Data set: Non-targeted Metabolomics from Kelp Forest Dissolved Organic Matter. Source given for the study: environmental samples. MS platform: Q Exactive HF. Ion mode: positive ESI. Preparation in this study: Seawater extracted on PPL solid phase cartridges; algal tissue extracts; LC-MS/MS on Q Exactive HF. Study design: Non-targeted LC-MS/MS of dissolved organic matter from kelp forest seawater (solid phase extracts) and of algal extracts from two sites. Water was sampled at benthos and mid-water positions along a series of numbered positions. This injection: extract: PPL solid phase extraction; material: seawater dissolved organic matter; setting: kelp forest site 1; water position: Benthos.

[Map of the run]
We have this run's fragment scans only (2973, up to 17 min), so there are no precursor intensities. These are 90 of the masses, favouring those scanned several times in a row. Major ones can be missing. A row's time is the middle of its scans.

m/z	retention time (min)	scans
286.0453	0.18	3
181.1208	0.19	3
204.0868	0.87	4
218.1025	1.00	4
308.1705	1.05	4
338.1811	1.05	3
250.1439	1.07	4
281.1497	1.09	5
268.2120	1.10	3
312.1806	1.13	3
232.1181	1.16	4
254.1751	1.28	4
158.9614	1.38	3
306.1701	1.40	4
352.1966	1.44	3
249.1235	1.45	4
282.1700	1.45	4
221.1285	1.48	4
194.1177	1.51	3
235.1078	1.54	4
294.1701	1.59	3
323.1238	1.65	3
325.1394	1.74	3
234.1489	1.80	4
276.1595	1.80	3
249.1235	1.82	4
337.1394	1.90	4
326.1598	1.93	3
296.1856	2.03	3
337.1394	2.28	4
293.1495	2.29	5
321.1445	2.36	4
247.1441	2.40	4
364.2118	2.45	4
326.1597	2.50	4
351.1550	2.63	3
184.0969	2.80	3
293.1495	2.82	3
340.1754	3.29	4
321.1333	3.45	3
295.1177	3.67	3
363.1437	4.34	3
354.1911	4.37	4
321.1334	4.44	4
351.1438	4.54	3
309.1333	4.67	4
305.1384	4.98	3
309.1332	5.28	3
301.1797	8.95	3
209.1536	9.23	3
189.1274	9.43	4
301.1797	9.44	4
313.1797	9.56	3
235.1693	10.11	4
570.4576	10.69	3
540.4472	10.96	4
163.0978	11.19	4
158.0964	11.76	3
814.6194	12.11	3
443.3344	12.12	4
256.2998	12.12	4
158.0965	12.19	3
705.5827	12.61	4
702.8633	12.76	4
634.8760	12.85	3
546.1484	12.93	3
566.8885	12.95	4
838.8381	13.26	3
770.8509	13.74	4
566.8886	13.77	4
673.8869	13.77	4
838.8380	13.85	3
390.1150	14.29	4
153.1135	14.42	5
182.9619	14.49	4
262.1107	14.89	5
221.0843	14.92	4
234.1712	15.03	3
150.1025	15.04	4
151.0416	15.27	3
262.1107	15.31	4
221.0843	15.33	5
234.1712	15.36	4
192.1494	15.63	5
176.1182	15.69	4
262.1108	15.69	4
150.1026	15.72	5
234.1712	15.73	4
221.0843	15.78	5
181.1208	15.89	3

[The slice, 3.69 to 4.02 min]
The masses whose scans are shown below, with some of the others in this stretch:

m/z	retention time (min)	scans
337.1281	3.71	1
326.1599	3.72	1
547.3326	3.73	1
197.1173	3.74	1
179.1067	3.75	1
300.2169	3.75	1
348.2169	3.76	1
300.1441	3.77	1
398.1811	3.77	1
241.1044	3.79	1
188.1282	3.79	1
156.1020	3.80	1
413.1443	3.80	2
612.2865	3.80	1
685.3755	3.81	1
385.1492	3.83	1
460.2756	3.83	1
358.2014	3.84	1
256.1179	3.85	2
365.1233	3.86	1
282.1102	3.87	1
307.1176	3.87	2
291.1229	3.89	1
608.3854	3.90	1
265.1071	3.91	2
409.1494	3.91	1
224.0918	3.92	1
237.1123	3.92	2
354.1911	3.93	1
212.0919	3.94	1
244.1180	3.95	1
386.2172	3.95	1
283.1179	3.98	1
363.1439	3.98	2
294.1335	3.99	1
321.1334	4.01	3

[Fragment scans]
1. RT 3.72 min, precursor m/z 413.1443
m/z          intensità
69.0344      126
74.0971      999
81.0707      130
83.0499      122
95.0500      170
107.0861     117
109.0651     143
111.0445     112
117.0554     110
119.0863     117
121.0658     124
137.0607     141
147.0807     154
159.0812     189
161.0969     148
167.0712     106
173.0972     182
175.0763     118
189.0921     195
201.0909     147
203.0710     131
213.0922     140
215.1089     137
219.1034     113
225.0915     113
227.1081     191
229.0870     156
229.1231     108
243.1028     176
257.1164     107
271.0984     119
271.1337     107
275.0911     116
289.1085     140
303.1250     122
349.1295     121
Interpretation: Best ion formula, uncertain: C19H25O10+. Estimated probability 0.79.
Peaks:
  m/z 69.0344 C4H5O+
  m/z 81.0707 C6H9+
  m/z 83.0499 C5H7O+
  m/z 95.0500 C6H7O+
  m/z 107.0861 C8H11+
  m/z 109.0651 C7H9O+
  m/z 111.0445 C6H7O2+
  m/z 117.0554 C5H9O3+
  m/z 119.0863 C9H11+
  m/z 121.0658 C8H9O+
  m/z 137.0607 C8H9O2+
  m/z 147.0807 C10H11O+
  m/z 159.0812 C11H11O+
  m/z 161.0969 C11H13O+
  m/z 167.0712 C9H11O3+
  m/z 173.0972 C12H13O+
  m/z 175.0763 C11H11O2+
  m/z 189.0921 C12H13O2+
  m/z 201.0909 C13H13O2+
  m/z 203.0710 C12H11O3+
  m/z 213.0922 C14H13O2+
  m/z 225.0915 C15H13O2+
  m/z 227.1081 C15H15O2+
  m/z 229.0870 C14H13O3+
  m/z 229.1231 C15H17O2+
  m/z 243.1028 C15H15O3+
  m/z 271.1337 C17H19O3+
  m/z 289.1085 C16H17O5+
  m/z 349.1295 C18H21O7+ (loss of CH2O2 + H2O)

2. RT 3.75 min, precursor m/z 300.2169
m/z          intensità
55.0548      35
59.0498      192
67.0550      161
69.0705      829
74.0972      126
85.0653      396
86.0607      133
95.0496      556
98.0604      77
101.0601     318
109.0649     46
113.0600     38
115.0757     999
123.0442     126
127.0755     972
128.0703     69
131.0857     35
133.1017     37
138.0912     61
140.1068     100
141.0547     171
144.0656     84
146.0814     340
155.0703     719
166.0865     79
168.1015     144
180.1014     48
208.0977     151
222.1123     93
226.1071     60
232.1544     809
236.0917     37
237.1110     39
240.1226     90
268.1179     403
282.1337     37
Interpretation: Best ion formula, uncertain: C16H30NO4+. Estimated probability 0.72.
Peaks:
  m/z 59.0498 C3H7O+
  m/z 67.0550 C5H7+
  m/z 69.0705 C5H9+
  m/z 74.0972 C4H12N+
  m/z 85.0653 C5H9O+
  m/z 86.0607 C4H8NO+
  m/z 95.0496 C6H7O+
  m/z 98.0604 C5H8NO+
  m/z 101.0601 C5H9O2+
  m/z 109.0649 C7H9O+
  m/z 115.0757 C6H11O2+
  m/z 123.0442 C7H7O2+
  m/z 127.0755 C7H11O2+
  m/z 128.0703 C6H10NO2+
  m/z 138.0912 C8H12NO+
  m/z 140.1068 C8H14NO+
  m/z 141.0547 C7H9O3+
  m/z 144.0656 C6H10NO3+
  m/z 146.0814 C6H12NO3+
  m/z 155.0703 C8H11O3+
  m/z 168.1015 C9H14NO2+
  m/z 232.1544 C11H22NO4+ (loss of C5H8)

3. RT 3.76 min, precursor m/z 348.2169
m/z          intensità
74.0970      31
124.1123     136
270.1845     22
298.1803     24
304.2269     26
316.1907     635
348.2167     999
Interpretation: C20H30NO4+; most likely C20H29NO4 as [M+H]+. No structure assigned. Estimated probability 0.87.
Peaks:
  m/z 74.0970 C4H12N+
  m/z 124.1123 C8H14N+
  m/z 316.1907 C19H26NO3+ (loss of CH4O)
  m/z 348.2167 precursor

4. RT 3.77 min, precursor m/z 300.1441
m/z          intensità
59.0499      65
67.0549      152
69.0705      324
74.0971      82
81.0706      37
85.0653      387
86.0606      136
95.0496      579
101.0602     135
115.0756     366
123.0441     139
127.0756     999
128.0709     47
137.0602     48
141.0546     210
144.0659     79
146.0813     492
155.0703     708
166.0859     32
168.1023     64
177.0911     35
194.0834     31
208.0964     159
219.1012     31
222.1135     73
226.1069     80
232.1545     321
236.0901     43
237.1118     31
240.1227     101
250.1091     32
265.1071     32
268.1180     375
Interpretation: C14H22NO6+; most likely C14H21NO6 as [M+H]+. No structure assigned. Estimated probability 0.90.
Peaks:
  m/z 59.0499 C3H7O+
  m/z 67.0549 C5H7+
  m/z 69.0705 C5H9+
  m/z 74.0971 C4H12N+
  m/z 85.0653 C5H9O+
  m/z 86.0606 C4H8NO+
  m/z 95.0496 C6H7O+
  m/z 101.0602 C5H9O2+
  m/z 115.0756 C6H11O2+
  m/z 123.0441 C7H7O2+
  m/z 127.0756 C7H11O2+
  m/z 128.0709 C6H10NO2+
  m/z 137.0602 C8H9O2+
  m/z 141.0546 C7H9O3+
  m/z 144.0659 C6H10NO3+
  m/z 146.0813 C6H12NO3+
  m/z 155.0703 C8H11O3+
  m/z 168.1023 C9H14NO2+
  m/z 208.0964 C11H14NO3+ (loss of C3H8O3)
  m/z 222.1135 C12H16NO3+ (loss of C2H6O3)
  m/z 268.1180 C13H18NO5+ (loss of CH4O)

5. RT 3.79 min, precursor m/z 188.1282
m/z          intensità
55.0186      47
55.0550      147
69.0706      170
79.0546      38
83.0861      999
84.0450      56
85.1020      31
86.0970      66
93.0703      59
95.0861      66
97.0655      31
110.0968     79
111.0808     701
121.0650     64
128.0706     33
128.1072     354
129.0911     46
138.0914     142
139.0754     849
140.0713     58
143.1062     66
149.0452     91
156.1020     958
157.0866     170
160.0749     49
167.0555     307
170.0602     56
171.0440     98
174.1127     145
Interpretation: C9H18NO3+; most likely C9H17NO3 as [M+H]+. No structure assigned. Estimated probability 0.91. Class: Fatty Acyls.
Chance of each structure for C9H17NO3 [M+H]+:
  methyl 8-amino-8-oxooctanoate, COC(=O)CCCCCCC(N)=O 0.35
  9-amino-9-oxononanoic acid, NC(=O)CCCCCCCC(=O)O 0.04
  not listed 0.61
Peaks:
  m/z 55.0186 C3H3O+
  m/z 55.0550 C4H7+
  m/z 69.0706 C5H9+
  m/z 83.0861 C6H11+
  m/z 84.0450 C4H6NO+
  m/z 86.0970 C5H12N+
  m/z 93.0703 C7H9+
  m/z 95.0861 C7H11+ (loss of C2H7NO3)
  m/z 110.0968 C7H12N+ (loss of C2H6O3)
  m/z 111.0808 C7H11O+ (loss of C2H7NO2)
  m/z 121.0650 C8H9O+
  m/z 128.1072 C7H14NO+ (loss of C2H4O2)
  m/z 129.0911 C7H13O2+ (loss of C2H5NO)
  m/z 138.0914 C8H12NO+
  m/z 139.0754 C8H11O2+
  m/z 140.0713 C7H10NO2+
  m/z 143.1062 C8H15O2+ (loss of CH3NO)
  m/z 156.1020 C8H14NO2+ (loss of CH4O)
  m/z 157.0866 C8H13O3+ (loss of CH5N)
  m/z 174.1127 C8H16NO3+ (loss of CH2)

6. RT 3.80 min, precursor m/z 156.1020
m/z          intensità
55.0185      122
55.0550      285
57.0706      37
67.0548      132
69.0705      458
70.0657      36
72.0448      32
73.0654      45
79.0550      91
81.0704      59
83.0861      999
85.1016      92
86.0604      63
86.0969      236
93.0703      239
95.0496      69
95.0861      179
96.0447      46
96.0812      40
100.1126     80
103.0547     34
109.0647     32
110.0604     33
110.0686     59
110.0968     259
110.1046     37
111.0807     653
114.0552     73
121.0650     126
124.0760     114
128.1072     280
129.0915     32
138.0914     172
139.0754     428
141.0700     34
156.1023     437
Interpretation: Composition C8H14NO2+; not identified further. Estimated probability 1.00.
Peaks:
  m/z 55.0185 C3H3O+
  m/z 55.0550 C4H7+
  m/z 67.0548 C5H7+ (loss of C3H7NO2)
  m/z 69.0705 C5H9+ (loss of C3H5NO2)
  m/z 73.0654 C4H9O+ (loss of C4H5NO)
  m/z 79.0550 C6H7+ (loss of C2H7NO2)
  m/z 81.0704 C6H9+ (loss of C2H5NO2)
  m/z 83.0861 C6H11+ (loss of C2H3NO2)
  m/z 85.1016 C6H13+ (loss of C2HNO2)
  m/z 86.0604 C4H8NO+ (loss of C4H6O)
  m/z 86.0969 C5H12N+ (loss of C3H2O2)
  m/z 93.0703 C7H9+ (loss of CH5NO2)
  m/z 95.0496 C6H7O+ (loss of C2H7NO)
  m/z 95.0861 C7H11+ (loss of CH3NO2)
  m/z 96.0447 C5H6NO+ (loss of C3H8O)
  m/z 100.1126 C6H14N+ (loss of C2O2)
  m/z 110.0968 C7H12N+ (loss of CH2O2)
  m/z 111.0807 C7H11O+ (loss of CH3NO)
  m/z 114.0552 C5H8NO2+ (loss of C3H6)
  m/z 121.0650 C8H9O+ (loss of H2O + NH3)
  m/z 124.0760 C7H10NO+ (loss of CH4O)
  m/z 128.1072 C7H14NO+ (loss of CO)
  m/z 138.0914 C8H12NO+ (loss of H2O)
  m/z 139.0754 C8H11O2+ (loss of NH3)
  m/z 156.1023 precursor

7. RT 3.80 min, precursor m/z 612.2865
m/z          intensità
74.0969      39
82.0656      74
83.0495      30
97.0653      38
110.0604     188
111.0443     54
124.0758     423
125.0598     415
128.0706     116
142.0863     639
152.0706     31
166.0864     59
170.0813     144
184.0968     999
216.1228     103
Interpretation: Best ion formula, uncertain: C26H46NO15+. Estimated probability 0.78. Class: Organooxygen compounds.
Peaks:
  m/z 82.0656 C5H8N+
  m/z 110.0604 C6H8NO+
  m/z 111.0443 C6H7O2+
  m/z 124.0758 C7H10NO+
  m/z 125.0598 C7H9O2+
  m/z 128.0706 C6H10NO2+
  m/z 142.0863 C7H12NO2+
  m/z 166.0864 C9H12NO2+
  m/z 170.0813 C8H12NO3+
  m/z 184.0968 C9H14NO3+
  m/z 216.1228 C10H18NO4+

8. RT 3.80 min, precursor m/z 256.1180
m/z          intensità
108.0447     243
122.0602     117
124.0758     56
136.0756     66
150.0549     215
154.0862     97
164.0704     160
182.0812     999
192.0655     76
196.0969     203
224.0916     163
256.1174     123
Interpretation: Composition C12H18NO5+; not identified further. Estimated probability 1.00.
Peaks:
  m/z 108.0447 C6H6NO+
  m/z 122.0602 C7H8NO+
  m/z 124.0758 C7H10NO+
  m/z 136.0756 C8H10NO+
  m/z 150.0549 C8H8NO2+
  m/z 154.0862 C8H12NO2+
  m/z 164.0704 C9H10NO2+ (loss of C3H8O3)
  m/z 182.0812 C9H12NO3+ (loss of C3H6O2)
  m/z 192.0655 C10H10NO3+
  m/z 196.0969 C10H14NO3+ (loss of C2H4O2)
  m/z 224.0916 C11H14NO4+ (loss of CH4O)
  m/z 256.1174 precursor

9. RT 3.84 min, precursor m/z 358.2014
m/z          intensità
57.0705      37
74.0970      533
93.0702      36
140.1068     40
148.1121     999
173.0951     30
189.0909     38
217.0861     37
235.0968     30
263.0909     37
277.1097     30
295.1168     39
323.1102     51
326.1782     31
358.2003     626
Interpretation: Best ion formula, uncertain: C21H28NO4+. Estimated probability 0.87.
Peaks:
  m/z 74.0970 C4H12N+
  m/z 148.1121 C10H14N+
  m/z 358.2003 precursor

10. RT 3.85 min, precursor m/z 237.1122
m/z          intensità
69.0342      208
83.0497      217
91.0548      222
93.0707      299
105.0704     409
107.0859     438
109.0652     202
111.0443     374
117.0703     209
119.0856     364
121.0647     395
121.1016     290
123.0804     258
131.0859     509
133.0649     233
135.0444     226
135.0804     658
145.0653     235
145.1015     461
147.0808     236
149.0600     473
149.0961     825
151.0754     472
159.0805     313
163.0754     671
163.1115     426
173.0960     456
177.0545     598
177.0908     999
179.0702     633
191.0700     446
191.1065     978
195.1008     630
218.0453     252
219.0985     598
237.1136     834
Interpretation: Composition C13H17O4+; not identified further. Estimated probability 0.99.
Peaks:
  m/z 69.0342 C4H5O+
  m/z 83.0497 C5H7O+
  m/z 91.0548 C7H7+
  m/z 93.0707 C7H9+
  m/z 105.0704 C8H9+
  m/z 107.0859 C8H11+
  m/z 109.0652 C7H9O+
  m/z 111.0443 C6H7O2+
  m/z 117.0703 C9H9+
  m/z 119.0856 C9H11+
  m/z 121.0647 C8H9O+
  m/z 121.1016 C9H13+
  m/z 123.0804 C8H11O+
  m/z 131.0859 C10H11+
  m/z 133.0649 C9H9O+
  m/z 135.0444 C8H7O2+
  m/z 135.0804 C9H11O+
  m/z 145.0653 C10H9O+ (loss of C3H8O3)
  m/z 145.1015 C11H13+ (loss of C2H4O4)
  m/z 147.0808 C10H11O+ (loss of C3H6O3)
  m/z 149.0600 C9H9O2+ (loss of C4H8O2)
  m/z 149.0961 C10H13O+ (loss of C3H4O3)
  m/z 151.0754 C9H11O2+ (loss of C4H6O2)
  m/z 159.0805 C11H11O+ (loss of C2H6O3)
  m/z 163.0754 C10H11O2+ (loss of C3H6O2)
  m/z 163.1115 C11H15O+ (loss of C2H2O3)
  m/z 173.0960 C12H13O+ (loss of CH2O2 + H2O)
  m/z 177.0545 C10H9O3+ (loss of C3H8O)
  m/z 177.0908 C11H13O2+ (loss of C2H4O2)
  m/z 179.0702 C10H11O3+ (loss of C3H6O)
  m/z 191.0700 C11H11O3+ (loss of C2H6O)
  m/z 191.1065 C12H15O2+ (loss of CH2O2)
  m/z 237.1136 precursor

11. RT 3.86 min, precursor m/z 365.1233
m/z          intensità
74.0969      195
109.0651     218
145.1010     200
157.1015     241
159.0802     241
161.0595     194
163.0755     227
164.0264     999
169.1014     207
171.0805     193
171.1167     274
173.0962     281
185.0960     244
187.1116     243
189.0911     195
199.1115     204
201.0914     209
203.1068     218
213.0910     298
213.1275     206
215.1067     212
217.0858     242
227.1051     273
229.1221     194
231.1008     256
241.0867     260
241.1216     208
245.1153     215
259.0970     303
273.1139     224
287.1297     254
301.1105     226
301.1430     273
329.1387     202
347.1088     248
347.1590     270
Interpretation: Losses from the precursor: C6H8O6 to 189.0911. Low-mass fragments fit 173.0962 C12H13O+, 171.0805 C12H11O+, 169.1014 C13H13+, 157.1015 C12H13+, 109.0651 C7H9O+, 74.0969 C4H12N+. No confident formula. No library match.

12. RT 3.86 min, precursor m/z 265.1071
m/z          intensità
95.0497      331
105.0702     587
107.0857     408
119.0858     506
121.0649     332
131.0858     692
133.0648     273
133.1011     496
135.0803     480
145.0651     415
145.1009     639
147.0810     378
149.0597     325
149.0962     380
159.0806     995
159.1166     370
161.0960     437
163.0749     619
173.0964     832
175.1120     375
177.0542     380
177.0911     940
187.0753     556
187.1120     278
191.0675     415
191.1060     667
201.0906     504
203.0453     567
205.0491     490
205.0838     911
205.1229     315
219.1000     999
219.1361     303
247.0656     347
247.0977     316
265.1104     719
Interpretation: Losses from the precursor: H2O to 247.0977, CH2O2 + H2O to 201.0906, C2H2O3 to 191.1060, C5H8O4 to 133.0648. Low-mass fragments fit 159.0806 C11H11O+, 149.0962 C10H13O+, 133.0648 C9H9O+, 131.0858 C10H11+, 121.0649 C8H9O+, 119.0858 C9H11+, 107.0857 C8H11+, 105.0702 C8H9+, 95.0497 C6H7O+. No confident formula. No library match.

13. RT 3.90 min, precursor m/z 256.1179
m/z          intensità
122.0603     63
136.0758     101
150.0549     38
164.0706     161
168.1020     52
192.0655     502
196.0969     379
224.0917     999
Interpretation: Composition C12H18NO5+; not identified further. Estimated probability 1.00.
Peaks:
  m/z 122.0603 C7H8NO+
  m/z 136.0758 C8H10NO+
  m/z 164.0706 C9H10NO2+ (loss of C3H8O3)
  m/z 168.1020 C9H14NO2+ (loss of C3H4O3)
  m/z 192.0655 C10H10NO3+
  m/z 196.0969 C10H14NO3+ (loss of C2H4O2)
  m/z 224.0917 C11H14NO4+ (loss of CH4O)

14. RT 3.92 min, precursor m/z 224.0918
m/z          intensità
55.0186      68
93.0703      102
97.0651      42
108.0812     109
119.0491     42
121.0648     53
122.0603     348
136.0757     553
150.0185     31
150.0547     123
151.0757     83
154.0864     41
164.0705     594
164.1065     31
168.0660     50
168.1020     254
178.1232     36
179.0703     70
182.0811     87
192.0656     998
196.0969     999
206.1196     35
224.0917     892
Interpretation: Composition C11H14NO4+; not identified further. Estimated probability 1.00.
Peaks:
  m/z 55.0186 C3H3O+
  m/z 93.0703 C7H9+
  m/z 97.0651 C6H9O+
  m/z 108.0812 C7H10N+
  m/z 119.0491 C8H7O+
  m/z 121.0648 C8H9O+
  m/z 122.0603 C7H8NO+
  m/z 136.0757 C8H10NO+ (loss of C3H4O3)
  m/z 150.0547 C8H8NO2+ (loss of C3H6O2)
  m/z 151.0757 C9H11O2+ (loss of C2H3NO2)
  m/z 154.0864 C8H12NO2+ (loss of C3H2O2)
  m/z 164.0705 C9H10NO2+ (loss of C2H4O2)
  m/z 168.0660 C8H10NO3+ (loss of C3H4O)
  m/z 168.1020 C9H14NO2+ (loss of C2O2)
  m/z 179.0703 C10H11O3+ (loss of CH3NO)
  m/z 182.0811 C9H12NO3+ (loss of C2H2O)
  m/z 192.0656 C10H10NO3+ (loss of CH4O)
  m/z 196.0969 C10H14NO3+ (loss of CO)
  m/z 224.0917 precursor

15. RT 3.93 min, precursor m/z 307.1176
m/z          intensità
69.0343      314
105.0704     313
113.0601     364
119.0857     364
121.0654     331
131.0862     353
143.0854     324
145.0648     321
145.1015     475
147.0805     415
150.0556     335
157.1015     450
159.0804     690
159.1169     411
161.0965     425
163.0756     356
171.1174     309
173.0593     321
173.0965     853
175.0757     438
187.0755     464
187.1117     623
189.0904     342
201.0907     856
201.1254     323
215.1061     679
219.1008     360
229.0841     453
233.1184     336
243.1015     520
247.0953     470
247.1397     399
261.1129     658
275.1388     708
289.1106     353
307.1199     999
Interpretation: C16H19O6+; most likely C16H18O6 as [M+H]+. No structure assigned. Estimated probability 0.78.
Peaks:
  m/z 69.0343 C4H5O+
  m/z 105.0704 C8H9+
  m/z 113.0601 C6H9O2+
  m/z 119.0857 C9H11+
  m/z 121.0654 C8H9O+
  m/z 131.0862 C10H11+
  m/z 143.0854 C11H11+
  m/z 145.0648 C10H9O+
  m/z 145.1015 C11H13+
  m/z 147.0805 C10H11O+
  m/z 157.1015 C12H13+
  m/z 159.0804 C11H11O+
  m/z 159.1169 C12H15+
  m/z 161.0965 C11H13O+
  m/z 163.0756 C10H11O2+
  m/z 171.1174 C13H15+
  m/z 173.0593 C11H9O2+
  m/z 173.0965 C12H13O+
  m/z 175.0757 C11H11O2+
  m/z 187.0755 C12H11O2+
  m/z 187.1117 C13H15O+
  m/z 201.0907 C13H13O2+
  m/z 233.1184 C14H17O3+ (loss of C2H2O3)
  m/z 243.1015 C15H15O3+ (loss of CH2O2 + H2O)
  m/z 261.1129 C15H17O4+ (loss of CH2O2)
  m/z 307.1199 precursor

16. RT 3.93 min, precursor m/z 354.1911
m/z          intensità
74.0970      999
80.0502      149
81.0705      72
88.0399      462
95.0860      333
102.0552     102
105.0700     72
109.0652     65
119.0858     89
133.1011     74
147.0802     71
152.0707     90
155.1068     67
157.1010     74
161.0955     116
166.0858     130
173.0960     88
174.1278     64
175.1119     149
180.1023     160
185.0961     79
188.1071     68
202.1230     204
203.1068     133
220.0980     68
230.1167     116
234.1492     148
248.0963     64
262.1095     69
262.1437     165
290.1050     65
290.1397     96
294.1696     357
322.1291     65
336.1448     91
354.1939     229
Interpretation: C18H28NO6+; most likely C18H27NO6 as [M+H]+. No structure assigned. Estimated probability 0.86.
Peaks:
  m/z 74.0970 C4H12N+
  m/z 80.0502 C5H6N+
  m/z 81.0705 C6H9+
  m/z 88.0399 C3H6NO2+
  m/z 95.0860 C7H11+
  m/z 102.0552 C4H8NO2+
  m/z 105.0700 C8H9+
  m/z 109.0652 C7H9O+
  m/z 119.0858 C9H11+
  m/z 133.1011 C10H13+
  m/z 147.0802 C10H11O+
  m/z 152.0707 C8H10NO2+
  m/z 155.1068 C9H15O2+
  m/z 157.1010 C12H13+
  m/z 166.0858 C9H12NO2+
  m/z 173.0960 C12H13O+
  m/z 174.1278 C12H16N+
  m/z 175.1119 C12H15O+
  m/z 180.1023 C10H14NO2+
  m/z 185.0961 C13H13O+
  m/z 188.1071 C12H14NO+
  m/z 202.1230 C13H16NO+
  m/z 203.1068 C13H15O2+
  m/z 220.0980 C12H14NO3+
  m/z 234.1492 C14H20NO2+
  m/z 262.1437 C15H20NO3+ (loss of C3H8O3)
  m/z 290.1397 C16H20NO4+
  m/z 354.1939 precursor

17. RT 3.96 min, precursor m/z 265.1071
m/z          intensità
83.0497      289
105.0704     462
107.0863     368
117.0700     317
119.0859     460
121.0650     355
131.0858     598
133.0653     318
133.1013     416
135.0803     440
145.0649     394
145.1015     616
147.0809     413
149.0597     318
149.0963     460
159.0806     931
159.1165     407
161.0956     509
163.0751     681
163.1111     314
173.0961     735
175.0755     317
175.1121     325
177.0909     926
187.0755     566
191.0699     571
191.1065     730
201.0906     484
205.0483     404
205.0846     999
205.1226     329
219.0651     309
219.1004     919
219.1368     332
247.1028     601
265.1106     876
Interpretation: Losses from the precursor: C2H6O to 219.0651, CH2O2 + H2O to 201.0906, C2H2O3 to 191.1065, C5H8O4 to 133.0653. Low-mass fragments fit 173.0961 C12H13O+, 159.0806 C11H11O+, 149.0963 C10H13O+, 145.1015 C11H13+, 145.0649 C10H9O+, 133.1013 C10H13+, 131.0858 C10H11+, 121.0650 C8H9O+, 119.0859 C9H11+, 117.0700 C9H9+, 107.0863 C8H11+, 105.0704 C8H9+, 83.0497 C5H7O+. No confident formula. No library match.

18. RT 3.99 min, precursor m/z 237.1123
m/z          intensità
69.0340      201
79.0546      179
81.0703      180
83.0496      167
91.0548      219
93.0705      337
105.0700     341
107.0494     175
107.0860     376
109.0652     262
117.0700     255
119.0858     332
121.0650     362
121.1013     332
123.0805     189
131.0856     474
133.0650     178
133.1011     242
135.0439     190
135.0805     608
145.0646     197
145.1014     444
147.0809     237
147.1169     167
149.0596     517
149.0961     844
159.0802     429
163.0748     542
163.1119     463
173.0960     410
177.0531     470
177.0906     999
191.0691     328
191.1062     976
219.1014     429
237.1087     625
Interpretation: Losses from the precursor: H2O to 219.1014, C2H4O2 to 177.0906, CH2O2 + H2O to 173.0960, C2H2O3 to 163.1119. Low-mass fragments fit 163.1119 C11H15O+, 149.0961 C10H13O+, 147.1169 C11H15+, 145.1014 C11H13+, 135.0805 C9H11O+, 133.1011 C10H13+, 131.0856 C10H11+, 123.0805 C8H11O+, 121.1013 C9H13+, 121.0650 C8H9O+, 119.0858 C9H11+, 117.0700 C9H9+, 109.0652 C7H9O+, 107.0860 C8H11+, 107.0494 C7H7O+, 105.0700 C8H9+, 93.0705 C7H9+, 91.0548 C7H7+, 83.0496 C5H7O+, 81.0703 C6H9+, 79.0546 C6H7+, 69.0340 C4H5O+. No confident formula. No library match.

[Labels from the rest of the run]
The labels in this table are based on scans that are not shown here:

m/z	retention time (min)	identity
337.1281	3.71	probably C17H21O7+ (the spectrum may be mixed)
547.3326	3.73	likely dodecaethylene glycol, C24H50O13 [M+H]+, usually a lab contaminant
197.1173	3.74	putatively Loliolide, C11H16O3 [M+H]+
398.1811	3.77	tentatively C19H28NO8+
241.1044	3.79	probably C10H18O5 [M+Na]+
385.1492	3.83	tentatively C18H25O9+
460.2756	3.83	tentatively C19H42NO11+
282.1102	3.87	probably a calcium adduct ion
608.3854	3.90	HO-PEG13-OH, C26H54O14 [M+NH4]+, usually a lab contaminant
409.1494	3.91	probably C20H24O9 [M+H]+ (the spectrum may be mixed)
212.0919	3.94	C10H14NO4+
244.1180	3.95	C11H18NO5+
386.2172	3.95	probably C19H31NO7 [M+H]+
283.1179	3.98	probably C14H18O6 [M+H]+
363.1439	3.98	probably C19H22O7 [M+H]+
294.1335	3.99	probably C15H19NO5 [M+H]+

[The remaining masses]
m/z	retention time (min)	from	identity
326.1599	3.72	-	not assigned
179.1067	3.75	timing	probably [M+H-H2O]+ of the molecule that gives 197.1173 (putatively Loliolide)
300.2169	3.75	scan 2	tentatively C16H30NO4+
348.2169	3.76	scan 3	probably C20H29NO4 [M+H]+
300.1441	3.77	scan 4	probably C14H21NO6 [M+H]+
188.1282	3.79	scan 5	probably C9H17NO3 [M+H]+
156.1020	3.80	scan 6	C8H14NO2+
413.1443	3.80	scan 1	tentatively C19H25O10+
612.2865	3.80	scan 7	tentatively C26H46NO15+
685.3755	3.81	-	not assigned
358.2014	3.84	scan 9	tentatively C21H28NO4+
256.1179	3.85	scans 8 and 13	C12H18NO5+
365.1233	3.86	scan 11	not assigned
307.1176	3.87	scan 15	probably C16H18O6 [M+H]+
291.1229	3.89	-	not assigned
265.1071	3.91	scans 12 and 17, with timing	probably [M+H-H2O]+ of the molecule that gives 283.1179 (C14H18O6)
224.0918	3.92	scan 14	C11H14NO4+
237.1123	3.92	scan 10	C13H17O4+
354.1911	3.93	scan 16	probably C18H27NO6 [M+H]+
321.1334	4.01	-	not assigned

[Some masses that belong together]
- At 3.74 min, 2 masses probably come from one molecule, putatively Loliolide (C11H16O3): 197.1173 [M+H]+ and 179.1067 [M+H-H2O]+.
- At 3.98 min, 2 masses probably come from one molecule, C14H18O6: 283.1179 [M+H]+ and 265.1071 [M+H-H2O]+.